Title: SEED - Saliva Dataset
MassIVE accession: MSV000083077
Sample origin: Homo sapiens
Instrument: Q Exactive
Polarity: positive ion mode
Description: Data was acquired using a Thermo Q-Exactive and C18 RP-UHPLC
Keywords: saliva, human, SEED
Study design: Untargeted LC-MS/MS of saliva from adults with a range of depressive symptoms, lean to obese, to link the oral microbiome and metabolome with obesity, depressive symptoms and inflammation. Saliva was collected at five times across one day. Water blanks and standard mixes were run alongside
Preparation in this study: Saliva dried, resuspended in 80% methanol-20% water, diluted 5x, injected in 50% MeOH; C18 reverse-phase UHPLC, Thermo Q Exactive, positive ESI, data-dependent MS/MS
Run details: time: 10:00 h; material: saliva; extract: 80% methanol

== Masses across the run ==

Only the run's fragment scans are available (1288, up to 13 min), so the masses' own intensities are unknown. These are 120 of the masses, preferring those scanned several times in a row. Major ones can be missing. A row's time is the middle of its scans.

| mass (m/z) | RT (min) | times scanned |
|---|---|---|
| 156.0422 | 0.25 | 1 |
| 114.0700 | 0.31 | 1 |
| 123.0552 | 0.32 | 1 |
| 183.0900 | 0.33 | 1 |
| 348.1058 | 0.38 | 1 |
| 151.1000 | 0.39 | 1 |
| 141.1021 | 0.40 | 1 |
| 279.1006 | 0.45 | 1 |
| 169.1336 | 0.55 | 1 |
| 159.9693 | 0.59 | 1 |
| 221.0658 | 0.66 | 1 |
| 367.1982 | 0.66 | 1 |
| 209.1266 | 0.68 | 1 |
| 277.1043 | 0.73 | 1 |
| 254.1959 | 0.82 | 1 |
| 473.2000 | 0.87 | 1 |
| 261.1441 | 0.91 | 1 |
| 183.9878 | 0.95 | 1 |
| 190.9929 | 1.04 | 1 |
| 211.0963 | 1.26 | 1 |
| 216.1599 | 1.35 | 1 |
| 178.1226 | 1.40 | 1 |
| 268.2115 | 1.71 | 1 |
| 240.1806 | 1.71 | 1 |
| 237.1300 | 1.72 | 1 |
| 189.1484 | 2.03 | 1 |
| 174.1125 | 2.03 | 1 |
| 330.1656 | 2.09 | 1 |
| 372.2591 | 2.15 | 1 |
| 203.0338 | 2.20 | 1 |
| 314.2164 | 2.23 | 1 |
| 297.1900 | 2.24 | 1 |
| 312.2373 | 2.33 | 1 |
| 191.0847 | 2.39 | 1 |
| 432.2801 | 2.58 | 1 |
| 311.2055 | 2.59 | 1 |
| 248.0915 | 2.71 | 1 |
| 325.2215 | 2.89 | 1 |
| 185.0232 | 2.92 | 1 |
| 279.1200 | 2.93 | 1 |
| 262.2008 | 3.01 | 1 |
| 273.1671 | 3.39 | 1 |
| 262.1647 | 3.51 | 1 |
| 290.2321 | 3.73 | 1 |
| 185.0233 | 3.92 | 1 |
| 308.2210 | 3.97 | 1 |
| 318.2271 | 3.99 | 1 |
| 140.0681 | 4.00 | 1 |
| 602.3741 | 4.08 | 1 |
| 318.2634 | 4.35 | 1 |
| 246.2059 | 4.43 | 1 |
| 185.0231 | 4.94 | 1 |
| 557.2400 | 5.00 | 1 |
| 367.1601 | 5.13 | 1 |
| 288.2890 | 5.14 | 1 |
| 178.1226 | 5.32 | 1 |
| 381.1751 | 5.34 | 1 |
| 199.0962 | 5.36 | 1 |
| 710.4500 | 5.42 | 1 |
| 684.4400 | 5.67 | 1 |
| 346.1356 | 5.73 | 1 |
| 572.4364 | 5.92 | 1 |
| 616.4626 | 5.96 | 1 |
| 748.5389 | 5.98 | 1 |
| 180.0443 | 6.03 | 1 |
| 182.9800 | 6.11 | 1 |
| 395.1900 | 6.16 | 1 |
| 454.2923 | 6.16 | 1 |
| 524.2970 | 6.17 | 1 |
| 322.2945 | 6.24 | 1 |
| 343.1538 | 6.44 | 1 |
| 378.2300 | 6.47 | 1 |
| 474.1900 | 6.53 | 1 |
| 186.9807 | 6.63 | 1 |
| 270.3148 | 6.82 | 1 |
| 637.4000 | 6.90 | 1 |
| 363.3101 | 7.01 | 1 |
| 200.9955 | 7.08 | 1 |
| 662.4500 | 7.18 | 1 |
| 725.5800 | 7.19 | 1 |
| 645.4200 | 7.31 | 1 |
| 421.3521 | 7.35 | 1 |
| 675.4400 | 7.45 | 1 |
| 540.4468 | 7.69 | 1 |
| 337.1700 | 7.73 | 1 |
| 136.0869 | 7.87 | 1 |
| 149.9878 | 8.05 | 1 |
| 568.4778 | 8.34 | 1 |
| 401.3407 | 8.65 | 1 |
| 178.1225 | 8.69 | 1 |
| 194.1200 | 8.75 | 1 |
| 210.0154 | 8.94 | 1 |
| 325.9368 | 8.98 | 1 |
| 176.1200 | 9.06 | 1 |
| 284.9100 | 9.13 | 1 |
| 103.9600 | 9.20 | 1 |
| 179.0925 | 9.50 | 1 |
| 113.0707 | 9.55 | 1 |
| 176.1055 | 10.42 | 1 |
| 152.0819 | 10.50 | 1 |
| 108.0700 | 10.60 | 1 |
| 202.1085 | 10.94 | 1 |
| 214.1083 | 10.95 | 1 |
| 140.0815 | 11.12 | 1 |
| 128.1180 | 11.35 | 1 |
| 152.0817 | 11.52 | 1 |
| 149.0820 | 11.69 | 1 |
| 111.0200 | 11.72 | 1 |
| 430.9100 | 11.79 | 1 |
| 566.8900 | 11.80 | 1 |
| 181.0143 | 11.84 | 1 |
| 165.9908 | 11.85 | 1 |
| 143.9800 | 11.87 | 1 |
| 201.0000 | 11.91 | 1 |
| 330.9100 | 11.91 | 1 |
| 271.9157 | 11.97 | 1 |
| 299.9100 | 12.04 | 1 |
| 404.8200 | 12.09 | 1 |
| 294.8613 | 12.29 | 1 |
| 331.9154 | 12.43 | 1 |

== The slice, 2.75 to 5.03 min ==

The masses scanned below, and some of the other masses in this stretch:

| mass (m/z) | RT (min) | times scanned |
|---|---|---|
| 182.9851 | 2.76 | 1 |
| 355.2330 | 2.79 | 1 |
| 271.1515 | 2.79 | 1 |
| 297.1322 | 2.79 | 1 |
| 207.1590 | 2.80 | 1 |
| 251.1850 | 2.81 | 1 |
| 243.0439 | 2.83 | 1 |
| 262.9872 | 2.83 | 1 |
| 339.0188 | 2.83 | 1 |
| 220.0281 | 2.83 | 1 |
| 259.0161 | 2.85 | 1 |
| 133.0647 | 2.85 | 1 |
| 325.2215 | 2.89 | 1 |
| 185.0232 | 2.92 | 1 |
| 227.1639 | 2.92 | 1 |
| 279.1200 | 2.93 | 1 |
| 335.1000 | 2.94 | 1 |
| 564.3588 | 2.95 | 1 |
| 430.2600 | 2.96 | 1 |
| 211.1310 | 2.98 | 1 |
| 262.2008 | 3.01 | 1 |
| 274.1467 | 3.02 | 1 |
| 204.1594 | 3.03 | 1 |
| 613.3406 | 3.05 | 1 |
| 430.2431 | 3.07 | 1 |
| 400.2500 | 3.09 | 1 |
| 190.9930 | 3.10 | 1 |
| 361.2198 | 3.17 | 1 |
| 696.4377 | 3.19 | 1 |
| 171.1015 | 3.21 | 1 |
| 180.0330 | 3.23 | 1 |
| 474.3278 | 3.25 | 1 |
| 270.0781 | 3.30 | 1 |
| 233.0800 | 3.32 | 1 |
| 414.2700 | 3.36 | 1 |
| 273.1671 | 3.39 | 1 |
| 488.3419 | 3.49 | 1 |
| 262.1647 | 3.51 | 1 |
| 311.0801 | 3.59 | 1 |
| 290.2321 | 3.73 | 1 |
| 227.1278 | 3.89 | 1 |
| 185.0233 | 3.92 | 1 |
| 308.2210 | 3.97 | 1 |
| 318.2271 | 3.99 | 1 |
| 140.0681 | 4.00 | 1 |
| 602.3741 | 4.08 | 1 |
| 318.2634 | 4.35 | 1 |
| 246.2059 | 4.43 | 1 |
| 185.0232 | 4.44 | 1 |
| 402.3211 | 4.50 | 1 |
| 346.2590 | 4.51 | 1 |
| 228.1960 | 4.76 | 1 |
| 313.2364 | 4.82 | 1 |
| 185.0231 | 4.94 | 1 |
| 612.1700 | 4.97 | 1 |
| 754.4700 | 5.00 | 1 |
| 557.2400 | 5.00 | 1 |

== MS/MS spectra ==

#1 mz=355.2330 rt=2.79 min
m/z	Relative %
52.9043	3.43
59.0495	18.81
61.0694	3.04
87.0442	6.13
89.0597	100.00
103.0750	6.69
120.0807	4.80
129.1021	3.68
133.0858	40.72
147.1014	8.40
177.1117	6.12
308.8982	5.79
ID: Ion C16H35O8+, likely [M+H]+ of C16H34O8; structure open. (p = 0.98). Likely class: Organooxygen compounds.
Structure candidates for C16H34O8 [M+H]+, most likely first:
- COCCOCCOCCOCCOCCOCCOCCOC, p=0.23
- COCCOCCOCCOCCOCCOCCOCCCO, p=0.05
- other, p=0.72
Fragment ions:
- 59.0495 C3H7O+
- 87.0442 C4H7O2+
- 89.0597 C4H9O2+
- 103.0750 C5H11O2+
- 133.0858 C6H13O3+
- 147.1014 C7H15O3+
- 177.1117 C8H17O4+ (loss of C8H18O4)

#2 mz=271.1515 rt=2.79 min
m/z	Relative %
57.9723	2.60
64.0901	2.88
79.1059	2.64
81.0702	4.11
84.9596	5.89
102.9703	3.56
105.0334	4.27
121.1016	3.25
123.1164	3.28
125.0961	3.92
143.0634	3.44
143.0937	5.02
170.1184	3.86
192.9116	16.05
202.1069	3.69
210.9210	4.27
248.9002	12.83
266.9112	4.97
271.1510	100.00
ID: Likely inorganic or metal-containing ion. This scan alone may not settle the call. (p = 0.78)

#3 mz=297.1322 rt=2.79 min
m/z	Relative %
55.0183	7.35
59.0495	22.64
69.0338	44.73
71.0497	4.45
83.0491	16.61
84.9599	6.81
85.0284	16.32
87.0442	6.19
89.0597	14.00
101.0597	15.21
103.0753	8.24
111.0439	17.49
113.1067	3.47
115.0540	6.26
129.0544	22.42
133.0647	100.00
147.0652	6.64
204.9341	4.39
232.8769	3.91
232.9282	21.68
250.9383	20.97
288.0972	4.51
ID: Ion formula probably C15H21O6+. (p = 0.80).
Fragment ions:
- 55.0183 C3H3O+
- 59.0495 C3H7O+
- 69.0338 C4H5O+
- 71.0497 C4H7O+
- 83.0491 C5H7O+
- 85.0284 C4H5O2+
- 87.0442 C4H7O2+
- 89.0597 C4H9O2+
- 101.0597 C5H9O2+ (loss of C10H12O4)
- 103.0753 C5H11O2+ (loss of C10H10O4)
- 111.0439 C6H7O2+ (loss of C9H14O4)
- 115.0540 C9H7+ (loss of C6H14O6)
- 129.0544 C6H9O3+ (loss of C9H12O3)
- 133.0647 C9H9O+ (loss of C6H12O5)
- 147.0652 C6H11O4+ (loss of C9H10O2)

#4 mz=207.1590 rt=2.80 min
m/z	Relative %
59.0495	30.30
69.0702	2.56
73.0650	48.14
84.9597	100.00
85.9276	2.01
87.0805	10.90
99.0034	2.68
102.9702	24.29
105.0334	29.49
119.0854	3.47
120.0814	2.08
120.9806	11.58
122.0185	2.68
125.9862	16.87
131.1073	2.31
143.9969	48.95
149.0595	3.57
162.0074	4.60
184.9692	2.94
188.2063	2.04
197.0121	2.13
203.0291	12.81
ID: Ion C10H23O4+, likely [M+H]+ of C10H22O4; structure open. Some main peaks are unassigned, so the spectrum may be mixed.

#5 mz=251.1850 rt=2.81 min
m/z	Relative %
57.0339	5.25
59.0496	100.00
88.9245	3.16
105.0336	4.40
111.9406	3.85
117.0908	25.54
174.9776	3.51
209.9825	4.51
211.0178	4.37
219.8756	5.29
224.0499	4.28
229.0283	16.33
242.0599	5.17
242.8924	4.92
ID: Tentatively Tetrapropylene glycol, CC(O)COC(C)COC(C)COC(C)CO (C12H26O5, [M+H]+). (p = 0.50).
Structure candidates for C12H26O5 [M+H]+, most likely first:
- Tetrapropylene glycol, CC(O)COC(C)COC(C)COC(C)CO, p=0.50
- CC(O)COCC(C)OC(C)COCC(C)O, p=0.07
- 1-[2-[2-(2-hydroxypropoxy)propoxy]propoxy]propan-2-ol, CC(O)COCC(C)OCC(C)OCC(C)O, p=0.06
- 3-[3-[3-(3-hydroxypropoxy)propoxy]propoxy]propan-1-ol, OCCCOCCCOCCCOCCCO, p=0.04
- other, p=0.33
Fragment ions:
- 57.0339 C3H5O+
- 59.0496 C3H7O+ (loss of C9H20O4)
- 117.0908 C6H13O2+ (loss of C6H14O3)

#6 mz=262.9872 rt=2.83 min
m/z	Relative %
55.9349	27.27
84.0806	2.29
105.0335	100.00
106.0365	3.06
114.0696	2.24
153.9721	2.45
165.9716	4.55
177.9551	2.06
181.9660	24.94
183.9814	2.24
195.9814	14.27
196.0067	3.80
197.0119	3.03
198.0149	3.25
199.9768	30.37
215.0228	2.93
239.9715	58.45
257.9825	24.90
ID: Likely inorganic or metal-containing ion. (p = 0.80)

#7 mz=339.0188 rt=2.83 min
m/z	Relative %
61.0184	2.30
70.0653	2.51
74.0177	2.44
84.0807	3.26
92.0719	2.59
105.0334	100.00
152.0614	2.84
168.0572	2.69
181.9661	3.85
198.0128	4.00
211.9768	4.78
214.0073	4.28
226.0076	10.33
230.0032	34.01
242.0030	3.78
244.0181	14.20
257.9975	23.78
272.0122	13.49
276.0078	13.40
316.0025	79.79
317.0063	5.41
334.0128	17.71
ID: Probably not a sample metabolite as such: iron adduct ion, FeC16H13NO4+. (p = 0.54)

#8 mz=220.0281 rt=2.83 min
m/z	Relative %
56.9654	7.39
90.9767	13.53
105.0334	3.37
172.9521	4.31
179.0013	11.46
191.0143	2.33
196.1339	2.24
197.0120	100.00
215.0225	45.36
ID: Likely metal adduct ion. (p = 0.87)

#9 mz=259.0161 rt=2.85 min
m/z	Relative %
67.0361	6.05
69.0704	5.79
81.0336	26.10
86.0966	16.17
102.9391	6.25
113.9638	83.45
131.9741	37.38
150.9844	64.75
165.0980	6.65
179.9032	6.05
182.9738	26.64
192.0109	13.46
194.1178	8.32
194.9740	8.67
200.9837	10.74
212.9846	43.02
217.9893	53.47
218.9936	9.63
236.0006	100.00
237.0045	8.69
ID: Likely inorganic or metal-containing ion. (p = 0.80)

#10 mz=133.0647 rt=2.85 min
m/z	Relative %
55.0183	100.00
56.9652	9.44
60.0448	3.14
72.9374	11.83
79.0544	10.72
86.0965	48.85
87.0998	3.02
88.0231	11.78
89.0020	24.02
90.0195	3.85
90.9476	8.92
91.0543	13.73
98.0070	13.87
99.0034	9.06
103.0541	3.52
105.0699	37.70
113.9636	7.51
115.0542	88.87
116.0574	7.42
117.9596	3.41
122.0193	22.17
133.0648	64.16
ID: Neutral losses: H2O to 115.0542, CO to 105.0699, C2H2O to 91.0543, C6H6 to 55.0183. By mass alone: 115.0542 C9H7+, 105.0699 C8H9+, 91.0543 C7H7+, 86.0965 C5H12N+, 79.0544 C6H7+, 55.0183 C3H3O+. Possible markers: 86.0965 (leucine or isoleucine immonium). No formula scored well. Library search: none.

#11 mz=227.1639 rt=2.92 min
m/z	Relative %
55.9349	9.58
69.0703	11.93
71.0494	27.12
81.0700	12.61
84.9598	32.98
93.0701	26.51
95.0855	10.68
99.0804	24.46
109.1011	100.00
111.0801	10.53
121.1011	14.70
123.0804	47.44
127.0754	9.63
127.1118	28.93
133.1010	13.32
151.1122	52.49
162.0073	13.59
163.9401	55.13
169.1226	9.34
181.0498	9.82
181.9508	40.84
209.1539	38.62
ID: Ion C13H23O3+, likely [M+H]+ of C13H22O3; structure open. This scan alone may not settle the call. (p = 0.88).
Structure candidates for C13H22O3 [M+H]+, most likely first:
- 6,6-dimethyl-2,5,10-undecanetrione, CC(=O)CCCC(C)(C)C(=O)CCC(C)=O, p=0.17
- other, p=0.83
Fragment ions:
- 69.0703 C5H9+ (loss of C8H14O3)
- 71.0494 C4H7O+ (loss of C9H16O2)
- 81.0700 C6H9+ (loss of C7H14O3)
- 93.0701 C7H9+ (loss of C6H14O3)
- 95.0855 C7H11+ (loss of C6H12O3)
- 99.0804 C6H11O+ (loss of C7H12O2)
- 109.1011 C8H13+ (loss of C5H10O3)
- 111.0801 C7H11O+ (loss of C6H12O2)
- 121.1011 C9H13+ (loss of C4H10O3)
- 123.0804 C8H11O+ (loss of C5H12O2)
- 127.0754 C7H11O2+ (loss of C6H12O)
- 127.1118 C8H15O+ (loss of C5H8O2)
- 133.1010 C10H13+
- 151.1122 C10H15O+ (loss of C3H8O2)
- 169.1226 C10H17O2+ (loss of C3H6O)
- 209.1539 C13H21O2+ (loss of H2O)

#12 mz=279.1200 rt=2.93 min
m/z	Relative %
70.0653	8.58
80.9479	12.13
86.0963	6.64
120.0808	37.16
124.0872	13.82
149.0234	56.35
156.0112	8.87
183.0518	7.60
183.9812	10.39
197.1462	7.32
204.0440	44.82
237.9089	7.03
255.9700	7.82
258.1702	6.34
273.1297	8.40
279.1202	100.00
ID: By mass alone: 120.0808 C8H10N+, 86.0963 C5H12N+, 70.0653 C4H8N+. Possible markers: 120.0808 (phenylalanine immonium), 70.0653 (proline immonium). No formula scored well. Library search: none.

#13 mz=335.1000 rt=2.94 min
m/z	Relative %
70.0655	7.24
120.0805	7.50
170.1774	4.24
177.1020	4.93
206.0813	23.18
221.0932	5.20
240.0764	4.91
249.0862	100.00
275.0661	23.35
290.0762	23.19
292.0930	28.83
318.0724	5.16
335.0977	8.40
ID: By mass alone: 120.0805 C8H10N+, 70.0655 C4H8N+. Ranked ion formulas (unconfirmed): C14H15N4O6+ 0.15; C13H20ClN2O6+ 0.10. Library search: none.

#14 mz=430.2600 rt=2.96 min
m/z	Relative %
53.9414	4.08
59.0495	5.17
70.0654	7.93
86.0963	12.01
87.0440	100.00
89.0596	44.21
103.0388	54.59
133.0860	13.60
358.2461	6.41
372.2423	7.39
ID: Probably not a sample metabolite as such: magnesium adduct ion, MgC16H39N4O6Na+. (p = 0.55)

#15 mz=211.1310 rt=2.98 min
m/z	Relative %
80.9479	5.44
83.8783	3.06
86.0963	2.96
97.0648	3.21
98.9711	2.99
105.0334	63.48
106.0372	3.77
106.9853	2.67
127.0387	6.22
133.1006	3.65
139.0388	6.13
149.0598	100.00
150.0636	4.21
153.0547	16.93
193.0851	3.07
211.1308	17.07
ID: Ion C12H19O3+, likely [M+H]+ of C12H18O3; structure open. (p = 0.78).
Fragment ions:
- 105.0334 C7H5O+
- 127.0387 C6H7O3+ (loss of C6H12)
- 139.0388 C7H7O3+ (loss of C5H12)
- 149.0598 C9H9O2+
- 153.0547 C8H9O3+ (loss of C4H10)
- 211.1308 C12H19O3+ precursor

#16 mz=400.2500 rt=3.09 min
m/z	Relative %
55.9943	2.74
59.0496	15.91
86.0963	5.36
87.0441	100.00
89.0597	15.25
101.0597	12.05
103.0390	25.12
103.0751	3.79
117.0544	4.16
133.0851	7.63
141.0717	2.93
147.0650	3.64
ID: By mass alone: 103.0390 C4H7O3+, 89.0597 C4H9O2+, 87.0441 C4H7O2+, 86.0963 C5H12N+, 59.0496 C3H7O+. Possible markers: 89.0597 (polyethylene glycol unit). Ranked ion formulas (unconfirmed): C21H38NO4S+ 0.46; C24H34NO4+ 0.22. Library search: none.

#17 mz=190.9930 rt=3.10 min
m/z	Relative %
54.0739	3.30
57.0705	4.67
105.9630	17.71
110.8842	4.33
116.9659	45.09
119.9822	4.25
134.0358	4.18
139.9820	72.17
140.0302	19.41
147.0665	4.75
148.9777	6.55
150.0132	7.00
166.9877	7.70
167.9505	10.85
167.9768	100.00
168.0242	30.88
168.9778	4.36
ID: Likely inorganic or metal-containing ion. (p = 0.80)

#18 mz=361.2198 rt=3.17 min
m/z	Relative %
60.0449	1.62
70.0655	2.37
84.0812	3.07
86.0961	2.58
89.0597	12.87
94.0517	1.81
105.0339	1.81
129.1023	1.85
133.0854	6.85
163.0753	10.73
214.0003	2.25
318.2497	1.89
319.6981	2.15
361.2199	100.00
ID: By mass alone: 89.0597 C4H9O2+, 86.0961 C5H12N+, 84.0812 C5H10N+, 70.0655 C4H8N+, 60.0449 C2H6NO+. Possible markers: 89.0597 (polyethylene glycol unit), 86.0961 (leucine or isoleucine immonium), 84.0812 (lysine or pipecolate immonium). No formula scored well. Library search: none.

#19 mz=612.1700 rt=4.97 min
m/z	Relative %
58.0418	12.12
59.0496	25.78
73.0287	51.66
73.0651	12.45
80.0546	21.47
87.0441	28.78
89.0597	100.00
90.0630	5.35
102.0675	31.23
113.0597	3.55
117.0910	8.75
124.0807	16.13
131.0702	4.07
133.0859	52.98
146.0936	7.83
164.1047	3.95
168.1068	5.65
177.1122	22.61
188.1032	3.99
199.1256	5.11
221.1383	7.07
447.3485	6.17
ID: By mass alone: 89.0597 C4H9O2+, 87.0441 C4H7O2+, 73.0651 C4H9O+, 73.0287 C3H5O2+, 59.0496 C3H7O+. Possible markers: 89.0597 (polyethylene glycol unit). No formula scored well. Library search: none.

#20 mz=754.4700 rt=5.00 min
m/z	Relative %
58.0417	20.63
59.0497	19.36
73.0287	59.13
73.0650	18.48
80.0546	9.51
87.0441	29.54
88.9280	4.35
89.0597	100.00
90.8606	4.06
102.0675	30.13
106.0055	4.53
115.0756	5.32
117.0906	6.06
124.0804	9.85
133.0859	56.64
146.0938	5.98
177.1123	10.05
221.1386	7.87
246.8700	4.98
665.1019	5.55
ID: By mass alone: 115.0756 C6H11O2+, 89.0597 C4H9O2+, 87.0441 C4H7O2+, 73.0650 C4H9O+, 73.0287 C3H5O2+, 59.0497 C3H7O+. Possible markers: 89.0597 (polyethylene glycol unit). Ranked ion formulas (unconfirmed): C40H68NO12+ 0.13. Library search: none.

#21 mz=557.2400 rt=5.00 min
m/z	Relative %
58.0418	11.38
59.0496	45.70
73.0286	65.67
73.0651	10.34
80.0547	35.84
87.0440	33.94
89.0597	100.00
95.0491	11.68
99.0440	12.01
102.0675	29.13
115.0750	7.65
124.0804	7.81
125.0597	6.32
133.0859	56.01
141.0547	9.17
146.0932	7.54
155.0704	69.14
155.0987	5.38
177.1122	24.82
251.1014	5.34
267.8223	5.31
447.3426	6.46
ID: Ion formula probably C23H41O15+. This scan alone may not settle the call. (p = 0.61).
Fragment ions:
- 59.0496 C3H7O+
- 73.0286 C3H5O2+
- 73.0651 C4H9O+
- 87.0440 C4H7O2+
- 89.0597 C4H9O2+
- 95.0491 C6H7O+
- 99.0440 C5H7O2+
- 115.0750 C6H11O2+
- 125.0597 C7H9O2+
- 133.0859 C6H13O3+
- 141.0547 C7H9O3+
- 155.0704 C8H11O3+
- 177.1122 C8H17O4+

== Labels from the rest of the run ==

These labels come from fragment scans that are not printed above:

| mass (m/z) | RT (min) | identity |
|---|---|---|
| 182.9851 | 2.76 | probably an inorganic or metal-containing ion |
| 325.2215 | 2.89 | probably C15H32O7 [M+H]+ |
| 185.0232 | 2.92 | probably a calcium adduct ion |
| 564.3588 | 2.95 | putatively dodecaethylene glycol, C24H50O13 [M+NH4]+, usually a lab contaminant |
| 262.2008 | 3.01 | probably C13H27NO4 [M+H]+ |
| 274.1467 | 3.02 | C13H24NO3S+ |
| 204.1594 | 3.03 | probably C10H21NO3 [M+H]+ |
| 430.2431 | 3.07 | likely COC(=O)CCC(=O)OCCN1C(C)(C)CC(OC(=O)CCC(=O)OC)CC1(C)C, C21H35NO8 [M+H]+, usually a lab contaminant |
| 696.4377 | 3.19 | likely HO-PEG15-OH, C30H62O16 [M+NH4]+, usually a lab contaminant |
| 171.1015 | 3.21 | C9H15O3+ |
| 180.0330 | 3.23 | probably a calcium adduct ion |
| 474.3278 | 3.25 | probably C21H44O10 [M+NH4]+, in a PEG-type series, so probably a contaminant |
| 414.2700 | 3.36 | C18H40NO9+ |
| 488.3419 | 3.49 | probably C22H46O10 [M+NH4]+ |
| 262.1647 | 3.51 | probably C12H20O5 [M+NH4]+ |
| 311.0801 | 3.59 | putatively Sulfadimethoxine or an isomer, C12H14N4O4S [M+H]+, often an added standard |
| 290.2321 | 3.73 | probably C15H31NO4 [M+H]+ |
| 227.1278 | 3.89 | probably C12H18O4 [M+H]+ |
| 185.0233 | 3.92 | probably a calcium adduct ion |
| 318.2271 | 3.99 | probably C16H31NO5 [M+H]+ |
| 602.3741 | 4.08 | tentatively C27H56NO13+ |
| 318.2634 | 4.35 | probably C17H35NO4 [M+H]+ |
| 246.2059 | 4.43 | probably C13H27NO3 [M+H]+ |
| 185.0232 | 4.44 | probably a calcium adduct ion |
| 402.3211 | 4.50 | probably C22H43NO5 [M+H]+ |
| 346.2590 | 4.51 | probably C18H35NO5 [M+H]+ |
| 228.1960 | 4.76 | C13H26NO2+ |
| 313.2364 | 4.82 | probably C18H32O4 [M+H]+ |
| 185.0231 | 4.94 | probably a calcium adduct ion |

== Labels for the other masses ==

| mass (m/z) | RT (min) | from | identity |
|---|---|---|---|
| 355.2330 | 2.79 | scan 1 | probably C16H34O8 [M+H]+ |
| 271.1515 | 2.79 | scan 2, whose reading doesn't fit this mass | unlabelled |
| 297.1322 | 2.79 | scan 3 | tentatively C15H21O6+ |
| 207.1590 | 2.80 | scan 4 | probably C10H22O4 [M+H]+ (the spectrum may be mixed) |
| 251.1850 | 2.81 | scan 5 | tentatively Tetrapropylene glycol, C12H26O5 [M+H]+, usually a lab contaminant |
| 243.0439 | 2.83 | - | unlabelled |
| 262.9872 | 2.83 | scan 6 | probably an inorganic or metal-containing ion |
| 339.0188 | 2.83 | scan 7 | probably an iron adduct ion |
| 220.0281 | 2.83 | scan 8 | probably a metal adduct ion |
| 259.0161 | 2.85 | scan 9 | probably an inorganic or metal-containing ion |
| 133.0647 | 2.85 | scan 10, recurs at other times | unlabelled (perhaps background, or a peak's tail) |
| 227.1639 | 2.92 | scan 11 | probably C13H22O3 [M+H]+ |
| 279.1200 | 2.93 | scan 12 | unlabelled |
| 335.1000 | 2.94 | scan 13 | unlabelled |
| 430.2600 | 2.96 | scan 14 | probably a magnesium adduct ion |
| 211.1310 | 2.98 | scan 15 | probably C12H18O3 [M+H]+ |
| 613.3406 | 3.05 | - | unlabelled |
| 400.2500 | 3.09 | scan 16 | unlabelled |
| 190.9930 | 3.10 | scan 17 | probably an inorganic or metal-containing ion |
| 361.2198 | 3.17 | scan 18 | unlabelled |
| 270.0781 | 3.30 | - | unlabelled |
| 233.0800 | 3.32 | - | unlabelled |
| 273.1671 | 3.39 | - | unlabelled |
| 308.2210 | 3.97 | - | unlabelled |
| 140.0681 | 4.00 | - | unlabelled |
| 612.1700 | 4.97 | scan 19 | unlabelled |
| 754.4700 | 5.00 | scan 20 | unlabelled |
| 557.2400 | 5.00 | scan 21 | tentatively C23H41O15+ |